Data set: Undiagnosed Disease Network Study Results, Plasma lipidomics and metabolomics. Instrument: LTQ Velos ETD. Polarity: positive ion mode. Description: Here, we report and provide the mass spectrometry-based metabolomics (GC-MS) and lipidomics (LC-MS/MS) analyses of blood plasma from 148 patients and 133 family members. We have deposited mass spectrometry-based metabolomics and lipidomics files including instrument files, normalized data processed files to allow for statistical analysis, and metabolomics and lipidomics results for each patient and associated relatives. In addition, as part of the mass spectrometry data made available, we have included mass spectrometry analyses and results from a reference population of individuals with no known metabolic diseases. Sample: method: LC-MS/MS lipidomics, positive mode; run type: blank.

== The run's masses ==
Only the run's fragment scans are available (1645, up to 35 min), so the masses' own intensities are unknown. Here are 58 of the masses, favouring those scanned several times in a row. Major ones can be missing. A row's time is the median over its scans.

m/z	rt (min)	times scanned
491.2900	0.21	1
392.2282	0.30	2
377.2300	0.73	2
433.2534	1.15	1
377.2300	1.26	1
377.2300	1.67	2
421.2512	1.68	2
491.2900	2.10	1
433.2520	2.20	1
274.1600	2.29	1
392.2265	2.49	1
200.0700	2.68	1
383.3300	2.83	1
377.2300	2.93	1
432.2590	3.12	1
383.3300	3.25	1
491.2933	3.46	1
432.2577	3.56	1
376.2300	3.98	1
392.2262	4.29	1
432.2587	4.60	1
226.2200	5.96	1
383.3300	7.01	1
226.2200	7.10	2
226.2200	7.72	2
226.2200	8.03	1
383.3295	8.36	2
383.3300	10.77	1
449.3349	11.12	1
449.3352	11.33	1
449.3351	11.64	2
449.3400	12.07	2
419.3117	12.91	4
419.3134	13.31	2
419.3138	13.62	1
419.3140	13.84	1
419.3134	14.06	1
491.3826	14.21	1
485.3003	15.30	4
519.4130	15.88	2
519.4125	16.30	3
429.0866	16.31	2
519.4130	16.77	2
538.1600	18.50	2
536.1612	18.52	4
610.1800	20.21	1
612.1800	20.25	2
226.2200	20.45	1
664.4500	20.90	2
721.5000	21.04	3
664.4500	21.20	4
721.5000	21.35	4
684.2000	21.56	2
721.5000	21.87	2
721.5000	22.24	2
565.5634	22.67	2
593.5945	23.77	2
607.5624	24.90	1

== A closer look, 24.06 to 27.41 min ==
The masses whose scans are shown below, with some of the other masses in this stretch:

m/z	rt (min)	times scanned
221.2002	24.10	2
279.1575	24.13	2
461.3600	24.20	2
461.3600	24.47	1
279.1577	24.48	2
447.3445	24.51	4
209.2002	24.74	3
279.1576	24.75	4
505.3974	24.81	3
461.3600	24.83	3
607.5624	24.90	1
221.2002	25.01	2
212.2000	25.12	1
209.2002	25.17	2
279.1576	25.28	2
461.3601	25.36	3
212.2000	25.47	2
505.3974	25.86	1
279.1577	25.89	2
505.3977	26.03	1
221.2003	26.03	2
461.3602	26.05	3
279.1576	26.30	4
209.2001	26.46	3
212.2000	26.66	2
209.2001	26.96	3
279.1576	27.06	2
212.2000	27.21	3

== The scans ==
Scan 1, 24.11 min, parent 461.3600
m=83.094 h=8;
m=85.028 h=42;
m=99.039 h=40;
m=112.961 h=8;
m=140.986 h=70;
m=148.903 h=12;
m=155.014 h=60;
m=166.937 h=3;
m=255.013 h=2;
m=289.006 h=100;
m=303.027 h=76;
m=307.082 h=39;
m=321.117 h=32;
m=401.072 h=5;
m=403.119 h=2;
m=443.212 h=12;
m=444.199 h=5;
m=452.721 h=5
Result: Ion formula probably C29H49O4+. A better scan would help confirm this. Some main peaks are unassigned, so the spectrum may be mixed.

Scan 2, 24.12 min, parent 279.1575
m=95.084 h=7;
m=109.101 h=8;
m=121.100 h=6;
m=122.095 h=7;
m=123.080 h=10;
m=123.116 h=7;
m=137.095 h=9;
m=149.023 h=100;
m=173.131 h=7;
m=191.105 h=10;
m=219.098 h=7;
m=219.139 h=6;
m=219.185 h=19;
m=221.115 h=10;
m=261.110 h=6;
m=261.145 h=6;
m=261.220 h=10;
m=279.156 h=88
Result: Ion C16H23O4+, likely [M+H]+ of C16H22O4; structure open. Likely class: Benzene and substituted derivatives.
Peaks:
  219.139: C14H19O2+ loss of C2H4O2
  173.131: C13H17+ loss of C3H6O4
  149.023: C8H5O3+ loss of C8H18O
  123.116: C9H15+ loss of C7H8O4
  123.080: C8H11O+ loss of C8H12O3
  121.100: C9H13+ loss of C7H10O4
  109.101: C8H13+ loss of C8H10O4
  95.084: C7H11+ loss of C9H12O4

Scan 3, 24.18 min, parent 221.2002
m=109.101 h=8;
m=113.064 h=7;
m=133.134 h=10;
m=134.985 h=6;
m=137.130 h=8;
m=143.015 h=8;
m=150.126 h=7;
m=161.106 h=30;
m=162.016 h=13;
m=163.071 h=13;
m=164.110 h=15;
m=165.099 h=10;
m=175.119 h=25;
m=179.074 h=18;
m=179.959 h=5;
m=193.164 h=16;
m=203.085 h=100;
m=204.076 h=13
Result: Low-mass fragments fit 109.101 C8H13+. No confident formula. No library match.

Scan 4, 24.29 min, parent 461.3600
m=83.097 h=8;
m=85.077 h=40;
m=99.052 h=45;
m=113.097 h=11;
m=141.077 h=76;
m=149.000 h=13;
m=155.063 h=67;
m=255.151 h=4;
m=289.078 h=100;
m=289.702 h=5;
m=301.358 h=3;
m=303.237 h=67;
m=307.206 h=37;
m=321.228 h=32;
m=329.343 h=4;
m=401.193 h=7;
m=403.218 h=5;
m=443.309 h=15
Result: Ion formula probably C29H49O4+. A better scan would help confirm this. Some main peaks are unassigned, so the spectrum may be mixed.

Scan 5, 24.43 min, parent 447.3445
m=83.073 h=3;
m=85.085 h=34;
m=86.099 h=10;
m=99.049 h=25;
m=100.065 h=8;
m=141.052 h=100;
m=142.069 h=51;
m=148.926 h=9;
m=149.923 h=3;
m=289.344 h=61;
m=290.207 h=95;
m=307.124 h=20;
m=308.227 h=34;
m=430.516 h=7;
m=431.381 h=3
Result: Ion formula probably C28H47O4+. A better scan would help confirm this. Some main peaks are unassigned, so the spectrum may be mixed.

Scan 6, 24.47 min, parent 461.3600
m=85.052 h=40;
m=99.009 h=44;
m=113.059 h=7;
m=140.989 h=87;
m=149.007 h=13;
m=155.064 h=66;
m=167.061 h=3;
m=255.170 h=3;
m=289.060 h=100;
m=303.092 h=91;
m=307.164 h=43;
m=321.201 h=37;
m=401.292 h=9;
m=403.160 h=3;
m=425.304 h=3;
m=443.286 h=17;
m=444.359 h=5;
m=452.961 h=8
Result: Ion formula probably C29H49O4+. A better scan would help confirm this. Some main peaks are unassigned, so the spectrum may be mixed.

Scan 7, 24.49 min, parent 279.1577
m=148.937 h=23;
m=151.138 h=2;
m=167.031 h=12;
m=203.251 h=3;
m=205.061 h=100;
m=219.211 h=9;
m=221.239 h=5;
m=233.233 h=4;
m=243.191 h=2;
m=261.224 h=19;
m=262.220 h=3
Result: Composition C16H23O4+; not identified further. A better scan would help confirm this. Some main peaks are unassigned, so the spectrum may be mixed.

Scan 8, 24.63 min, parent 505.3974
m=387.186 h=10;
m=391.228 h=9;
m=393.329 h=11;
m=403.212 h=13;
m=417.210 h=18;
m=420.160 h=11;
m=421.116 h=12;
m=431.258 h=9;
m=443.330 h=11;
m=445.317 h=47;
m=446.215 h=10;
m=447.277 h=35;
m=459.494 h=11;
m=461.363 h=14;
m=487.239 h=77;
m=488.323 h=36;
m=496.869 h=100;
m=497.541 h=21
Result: Ion formula probably C30H53N2O4+. A better scan would help confirm this.

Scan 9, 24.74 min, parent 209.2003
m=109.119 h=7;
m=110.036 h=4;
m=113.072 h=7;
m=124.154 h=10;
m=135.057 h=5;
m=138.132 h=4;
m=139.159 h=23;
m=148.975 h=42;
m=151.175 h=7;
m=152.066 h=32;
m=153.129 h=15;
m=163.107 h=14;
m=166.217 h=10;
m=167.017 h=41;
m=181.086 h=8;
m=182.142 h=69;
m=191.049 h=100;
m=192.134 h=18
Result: No confident formula. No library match.

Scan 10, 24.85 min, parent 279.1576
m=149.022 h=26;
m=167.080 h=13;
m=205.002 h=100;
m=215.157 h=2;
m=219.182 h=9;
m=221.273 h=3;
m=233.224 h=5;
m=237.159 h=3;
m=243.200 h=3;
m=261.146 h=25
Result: Composition C16H23O4+; not identified further. A better scan would help confirm this. Some main peaks are unassigned, so the spectrum may be mixed.

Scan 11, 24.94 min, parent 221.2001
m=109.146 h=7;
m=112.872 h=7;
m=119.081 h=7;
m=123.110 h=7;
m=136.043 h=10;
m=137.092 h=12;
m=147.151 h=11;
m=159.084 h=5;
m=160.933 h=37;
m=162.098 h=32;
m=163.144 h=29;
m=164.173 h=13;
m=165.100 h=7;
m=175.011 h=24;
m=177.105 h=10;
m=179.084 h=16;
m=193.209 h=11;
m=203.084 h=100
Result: No confident formula. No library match.

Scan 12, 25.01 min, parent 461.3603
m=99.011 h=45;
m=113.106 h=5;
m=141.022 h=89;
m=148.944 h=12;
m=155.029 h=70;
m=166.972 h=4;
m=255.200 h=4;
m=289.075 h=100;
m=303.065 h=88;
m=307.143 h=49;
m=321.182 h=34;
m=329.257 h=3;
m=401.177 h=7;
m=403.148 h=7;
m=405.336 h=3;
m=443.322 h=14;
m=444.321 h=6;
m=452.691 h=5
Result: Ion formula probably C29H49O4+. A better scan would help confirm this. Some main peaks are unassigned, so the spectrum may be mixed.

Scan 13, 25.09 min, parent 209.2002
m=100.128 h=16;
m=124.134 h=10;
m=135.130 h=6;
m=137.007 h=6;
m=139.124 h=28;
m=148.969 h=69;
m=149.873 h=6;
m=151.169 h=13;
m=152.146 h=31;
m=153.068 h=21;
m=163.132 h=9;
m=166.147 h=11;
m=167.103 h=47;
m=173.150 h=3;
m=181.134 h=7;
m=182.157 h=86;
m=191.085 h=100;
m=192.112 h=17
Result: No confident formula. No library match.

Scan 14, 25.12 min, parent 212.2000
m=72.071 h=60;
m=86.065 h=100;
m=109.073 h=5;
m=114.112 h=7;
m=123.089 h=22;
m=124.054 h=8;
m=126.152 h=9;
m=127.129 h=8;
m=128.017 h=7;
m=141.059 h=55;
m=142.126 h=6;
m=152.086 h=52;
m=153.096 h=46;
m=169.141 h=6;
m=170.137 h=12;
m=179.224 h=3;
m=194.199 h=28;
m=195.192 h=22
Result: Ion formula probably C13H26NO+. Some main peaks are unassigned, so the spectrum may be mixed.

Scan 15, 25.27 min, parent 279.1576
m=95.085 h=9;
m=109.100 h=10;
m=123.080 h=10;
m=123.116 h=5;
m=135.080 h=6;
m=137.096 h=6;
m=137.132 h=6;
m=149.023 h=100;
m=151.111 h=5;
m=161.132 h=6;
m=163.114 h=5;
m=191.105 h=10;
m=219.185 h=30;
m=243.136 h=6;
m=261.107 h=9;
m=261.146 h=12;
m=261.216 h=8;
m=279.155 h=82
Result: Ion C16H23O4+, likely [M+H]+ of C16H22O4; structure open.
Possible structures for C16H22O4 [M+H]+ (probability):
  Dibutyl phthalate, CCCCOC(=O)c1ccccc1C(=O)OCCCC, p=16%
  Diisobutyl phthalate, CC(C)COC(=O)c1ccccc1C(=O)OCC(C)C, p=7%
  Octyl hydrogen phthalate, CCCCCCCCOC(=O)c1ccccc1C(=O)O, p=6%
  not listed, p=71%
Peaks:
  161.132: C12H17+ loss of C4H6O4
  151.111: C10H15O+ loss of C6H8O3
  149.023: C8H5O3+ loss of C8H18O
  137.132: C10H17+ loss of C6H6O4
  137.096: C9H13O+ loss of C7H10O3
  135.080: C9H11O+ loss of C7H12O3
  123.116: C9H15+ loss of C7H8O4
  123.080: C8H11O+ loss of C8H12O3
  109.100: C8H13+ loss of C8H10O4
  95.085: C7H11+ loss of C9H12O4

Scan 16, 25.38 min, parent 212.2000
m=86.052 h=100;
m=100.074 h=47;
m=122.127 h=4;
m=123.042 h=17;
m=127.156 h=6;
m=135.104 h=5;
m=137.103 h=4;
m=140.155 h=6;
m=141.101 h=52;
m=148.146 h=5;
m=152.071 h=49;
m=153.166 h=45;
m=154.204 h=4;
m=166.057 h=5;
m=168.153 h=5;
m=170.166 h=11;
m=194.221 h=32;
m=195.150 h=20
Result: Ion formula probably C13H26NO+. Some main peaks are unassigned, so the spectrum may be mixed.

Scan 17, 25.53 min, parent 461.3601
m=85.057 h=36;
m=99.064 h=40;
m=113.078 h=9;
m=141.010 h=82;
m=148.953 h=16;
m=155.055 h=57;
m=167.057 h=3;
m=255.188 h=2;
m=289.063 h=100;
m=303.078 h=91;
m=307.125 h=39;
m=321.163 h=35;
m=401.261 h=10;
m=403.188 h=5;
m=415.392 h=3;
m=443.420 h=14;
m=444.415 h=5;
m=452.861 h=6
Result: Ion formula probably C29H49O4+. A better scan would help confirm this. Some main peaks are unassigned, so the spectrum may be mixed.

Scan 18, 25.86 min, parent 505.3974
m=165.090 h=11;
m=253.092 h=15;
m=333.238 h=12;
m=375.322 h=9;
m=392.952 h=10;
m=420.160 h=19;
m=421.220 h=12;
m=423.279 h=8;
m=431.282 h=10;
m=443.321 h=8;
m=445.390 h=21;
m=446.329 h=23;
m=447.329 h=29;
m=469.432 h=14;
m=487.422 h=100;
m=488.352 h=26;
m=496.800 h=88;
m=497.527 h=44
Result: Reads as siloxane background ion. A better scan would help confirm this.

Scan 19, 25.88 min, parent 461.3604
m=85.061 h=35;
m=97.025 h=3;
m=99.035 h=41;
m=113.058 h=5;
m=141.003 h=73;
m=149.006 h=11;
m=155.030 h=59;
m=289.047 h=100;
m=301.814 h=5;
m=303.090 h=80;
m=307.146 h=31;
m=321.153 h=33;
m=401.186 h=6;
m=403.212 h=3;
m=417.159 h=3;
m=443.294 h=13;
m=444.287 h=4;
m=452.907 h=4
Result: Ion formula probably C29H49O4+. A better scan would help confirm this. Some main peaks are unassigned, so the spectrum may be mixed.

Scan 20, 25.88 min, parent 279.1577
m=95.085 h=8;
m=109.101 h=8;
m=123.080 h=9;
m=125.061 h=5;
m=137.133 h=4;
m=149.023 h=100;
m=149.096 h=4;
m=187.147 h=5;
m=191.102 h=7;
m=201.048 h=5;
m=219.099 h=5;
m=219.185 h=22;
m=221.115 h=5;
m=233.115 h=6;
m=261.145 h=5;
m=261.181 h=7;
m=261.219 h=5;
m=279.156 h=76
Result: Ion C16H23O4+, likely [M+H]+ of C16H22O4; structure open. Likely class: Benzene and substituted derivatives.
Peaks:
  149.096: C10H13O+ loss of C6H10O3
  149.023: C8H5O3+ loss of C8H18O
  137.133: C10H17+ loss of C6H6O4
  125.061: C7H9O2+ loss of C9H14O2
  123.080: C8H11O+ loss of C8H12O3
  109.101: C8H13+ loss of C8H10O4
  95.085: C7H11+ loss of C9H12O4

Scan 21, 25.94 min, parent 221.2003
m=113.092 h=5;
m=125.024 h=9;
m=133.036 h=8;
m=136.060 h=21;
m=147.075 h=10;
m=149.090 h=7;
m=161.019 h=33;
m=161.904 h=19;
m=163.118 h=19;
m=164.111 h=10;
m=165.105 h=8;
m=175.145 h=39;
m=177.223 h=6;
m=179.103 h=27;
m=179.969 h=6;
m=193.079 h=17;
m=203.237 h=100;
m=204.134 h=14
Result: No confident formula. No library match.

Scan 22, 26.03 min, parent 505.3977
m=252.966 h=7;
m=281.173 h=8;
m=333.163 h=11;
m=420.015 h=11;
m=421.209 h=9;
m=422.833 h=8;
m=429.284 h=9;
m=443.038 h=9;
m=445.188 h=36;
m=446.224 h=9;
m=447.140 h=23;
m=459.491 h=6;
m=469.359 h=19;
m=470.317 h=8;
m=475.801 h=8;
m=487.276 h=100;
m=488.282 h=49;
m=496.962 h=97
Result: Reads as siloxane background ion. A better scan would help confirm this.

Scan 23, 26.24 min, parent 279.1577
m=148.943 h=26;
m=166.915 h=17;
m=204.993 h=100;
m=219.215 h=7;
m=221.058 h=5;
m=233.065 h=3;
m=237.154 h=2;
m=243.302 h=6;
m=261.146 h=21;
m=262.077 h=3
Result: Ion formula probably C16H23O4+. A better scan would help confirm this. Some main peaks are unassigned, so the spectrum may be mixed.

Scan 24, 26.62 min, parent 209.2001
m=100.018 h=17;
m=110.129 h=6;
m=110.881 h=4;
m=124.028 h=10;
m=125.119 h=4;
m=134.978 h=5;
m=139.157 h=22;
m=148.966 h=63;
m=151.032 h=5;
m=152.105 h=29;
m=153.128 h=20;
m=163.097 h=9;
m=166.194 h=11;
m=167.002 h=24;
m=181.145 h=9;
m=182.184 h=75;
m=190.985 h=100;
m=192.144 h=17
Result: Neutral losses: HNCO to 166.194. No confident formula. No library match.

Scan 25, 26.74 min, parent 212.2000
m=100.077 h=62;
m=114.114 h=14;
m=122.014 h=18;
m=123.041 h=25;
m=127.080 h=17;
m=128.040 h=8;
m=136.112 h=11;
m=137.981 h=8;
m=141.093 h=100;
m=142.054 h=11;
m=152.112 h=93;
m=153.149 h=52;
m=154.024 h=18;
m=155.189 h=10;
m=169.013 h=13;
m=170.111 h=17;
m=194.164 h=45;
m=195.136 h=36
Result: Ion formula probably C13H26NO+. Some main peaks are unassigned, so the spectrum may be mixed.

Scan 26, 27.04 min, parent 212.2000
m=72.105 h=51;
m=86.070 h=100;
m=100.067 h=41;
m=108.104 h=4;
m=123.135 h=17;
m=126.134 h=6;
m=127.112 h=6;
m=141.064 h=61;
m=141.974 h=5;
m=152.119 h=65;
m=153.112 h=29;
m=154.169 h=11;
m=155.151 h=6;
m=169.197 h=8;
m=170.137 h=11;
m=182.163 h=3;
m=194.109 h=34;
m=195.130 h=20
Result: Ion formula probably C13H26NO+. Some main peaks are unassigned, so the spectrum may be mixed.

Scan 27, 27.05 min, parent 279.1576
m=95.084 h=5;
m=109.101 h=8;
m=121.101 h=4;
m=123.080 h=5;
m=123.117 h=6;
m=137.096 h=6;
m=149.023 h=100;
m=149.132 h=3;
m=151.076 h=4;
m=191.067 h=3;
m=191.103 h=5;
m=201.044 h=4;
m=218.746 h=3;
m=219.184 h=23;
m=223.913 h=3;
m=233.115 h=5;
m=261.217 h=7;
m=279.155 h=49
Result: Ion C16H23O4+, likely [M+H]+ of C16H22O4; structure open. Likely class: Benzene and substituted derivatives.
Possible structures for C16H22O4 [M+H]+ (probability):
  Dibutyl phthalate, CCCCOC(=O)c1ccccc1C(=O)OCCCC, p=17%
  Diisobutyl phthalate, CC(C)COC(=O)c1ccccc1C(=O)OCC(C)C, p=4%
  Octyl hydrogen phthalate, CCCCCCCCOC(=O)c1ccccc1C(=O)O, p=3%
  not listed, p=76%
Peaks:
  149.023: C8H5O3+ loss of C8H18O
  137.096: C9H13O+ loss of C7H10O3
  123.117: C9H15+ loss of C7H8O4
  123.080: C8H11O+ loss of C8H12O3
  109.101: C8H13+ loss of C8H10O4
  95.084: C7H11+ loss of C9H12O4

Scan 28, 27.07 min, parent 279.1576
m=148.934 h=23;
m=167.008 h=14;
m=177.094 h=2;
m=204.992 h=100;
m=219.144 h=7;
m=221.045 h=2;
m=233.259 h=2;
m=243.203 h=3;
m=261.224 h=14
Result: Composition C16H23O4+; not identified further. A better scan would help confirm this. Some main peaks are unassigned, so the spectrum may be mixed.

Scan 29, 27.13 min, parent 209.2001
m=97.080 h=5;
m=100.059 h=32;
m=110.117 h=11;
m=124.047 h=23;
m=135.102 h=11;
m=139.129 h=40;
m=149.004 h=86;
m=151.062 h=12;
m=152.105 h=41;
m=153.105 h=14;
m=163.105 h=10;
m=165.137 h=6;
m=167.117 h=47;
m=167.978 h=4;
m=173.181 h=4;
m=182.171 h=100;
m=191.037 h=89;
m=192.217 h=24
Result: Ion formula probably C13H25N2+. A better scan would help confirm this. Some main peaks are unassigned, so the spectrum may be mixed.

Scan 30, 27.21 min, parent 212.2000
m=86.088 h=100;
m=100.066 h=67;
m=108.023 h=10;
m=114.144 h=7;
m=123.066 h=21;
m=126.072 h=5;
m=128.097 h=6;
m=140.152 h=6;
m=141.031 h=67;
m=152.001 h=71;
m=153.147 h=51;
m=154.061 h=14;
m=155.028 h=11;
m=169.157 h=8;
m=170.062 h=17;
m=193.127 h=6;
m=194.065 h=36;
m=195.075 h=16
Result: Ion formula probably C13H26NO+. A better scan would help confirm this. Some main peaks are unassigned, so the spectrum may be mixed.

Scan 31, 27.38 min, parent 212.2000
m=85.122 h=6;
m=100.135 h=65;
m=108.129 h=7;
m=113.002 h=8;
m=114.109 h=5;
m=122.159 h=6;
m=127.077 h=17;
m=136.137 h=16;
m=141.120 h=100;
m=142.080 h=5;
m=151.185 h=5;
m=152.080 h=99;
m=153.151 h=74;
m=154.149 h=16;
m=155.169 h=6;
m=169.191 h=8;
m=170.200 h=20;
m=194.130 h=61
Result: Ion formula probably C13H26NO+. Some main peaks are unassigned, so the spectrum may be mixed.

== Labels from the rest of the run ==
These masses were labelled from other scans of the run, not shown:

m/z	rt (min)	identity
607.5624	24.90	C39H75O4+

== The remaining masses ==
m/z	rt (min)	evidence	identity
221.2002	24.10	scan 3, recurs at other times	unlabelled (perhaps background, or a peak's tail)
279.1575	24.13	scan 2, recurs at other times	probably C16H22O4 [M+H]+ (perhaps background, or a peak's tail)
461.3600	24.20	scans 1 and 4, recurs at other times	tentatively C29H49O4+ (the spectrum may be mixed) (perhaps background, or a peak's tail)
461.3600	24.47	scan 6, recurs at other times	tentatively C29H49O4+ (the spectrum may be mixed) (perhaps background, or a peak's tail)
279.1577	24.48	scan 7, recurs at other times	probably C16H23O4+ (the spectrum may be mixed) (perhaps background, or a peak's tail)
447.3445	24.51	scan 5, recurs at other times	tentatively C28H47O4+ (the spectrum may be mixed) (perhaps background, or a peak's tail)
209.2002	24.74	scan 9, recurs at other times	unlabelled (perhaps background, or a peak's tail)
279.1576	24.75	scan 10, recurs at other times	probably C16H23O4+ (the spectrum may be mixed) (perhaps background, or a peak's tail)
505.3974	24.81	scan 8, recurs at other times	tentatively C30H53N2O4+ (perhaps background, or a peak's tail)
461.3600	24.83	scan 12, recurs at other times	tentatively C29H49O4+ (the spectrum may be mixed) (perhaps background, or a peak's tail)
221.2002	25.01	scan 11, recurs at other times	unlabelled (perhaps background, or a peak's tail)
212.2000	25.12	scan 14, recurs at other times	tentatively C13H26NO+ (the spectrum may be mixed) (perhaps background, or a peak's tail)
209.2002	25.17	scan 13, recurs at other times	unlabelled (perhaps background, or a peak's tail)
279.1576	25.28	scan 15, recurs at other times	probably C16H22O4 [M+H]+ (perhaps background, or a peak's tail)
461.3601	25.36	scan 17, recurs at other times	tentatively C29H49O4+ (the spectrum may be mixed) (perhaps background, or a peak's tail)
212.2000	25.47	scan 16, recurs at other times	tentatively C13H26NO+ (the spectrum may be mixed) (perhaps background, or a peak's tail)
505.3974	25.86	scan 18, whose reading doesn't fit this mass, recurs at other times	unlabelled (perhaps background, or a peak's tail)
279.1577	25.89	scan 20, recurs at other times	probably C16H22O4 [M+H]+ (perhaps background, or a peak's tail)
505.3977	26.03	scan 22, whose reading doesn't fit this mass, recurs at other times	unlabelled (perhaps background, or a peak's tail)
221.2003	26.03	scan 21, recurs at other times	unlabelled (perhaps background, or a peak's tail)
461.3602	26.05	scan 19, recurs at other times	tentatively C29H49O4+ (the spectrum may be mixed) (perhaps background, or a peak's tail)
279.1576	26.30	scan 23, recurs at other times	tentatively C16H23O4+ (the spectrum may be mixed) (perhaps background, or a peak's tail)
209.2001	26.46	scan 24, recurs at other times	unlabelled (perhaps background, or a peak's tail)
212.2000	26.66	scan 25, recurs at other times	tentatively C13H26NO+ (the spectrum may be mixed) (perhaps background, or a peak's tail)
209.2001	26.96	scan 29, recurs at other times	tentatively C13H25N2+ (the spectrum may be mixed) (perhaps background, or a peak's tail)
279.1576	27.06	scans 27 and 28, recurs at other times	probably C16H22O4 [M+H]+ (perhaps background, or a peak's tail)
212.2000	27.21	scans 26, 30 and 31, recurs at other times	tentatively C13H26NO+ (the spectrum may be mixed) (perhaps background, or a peak's tail)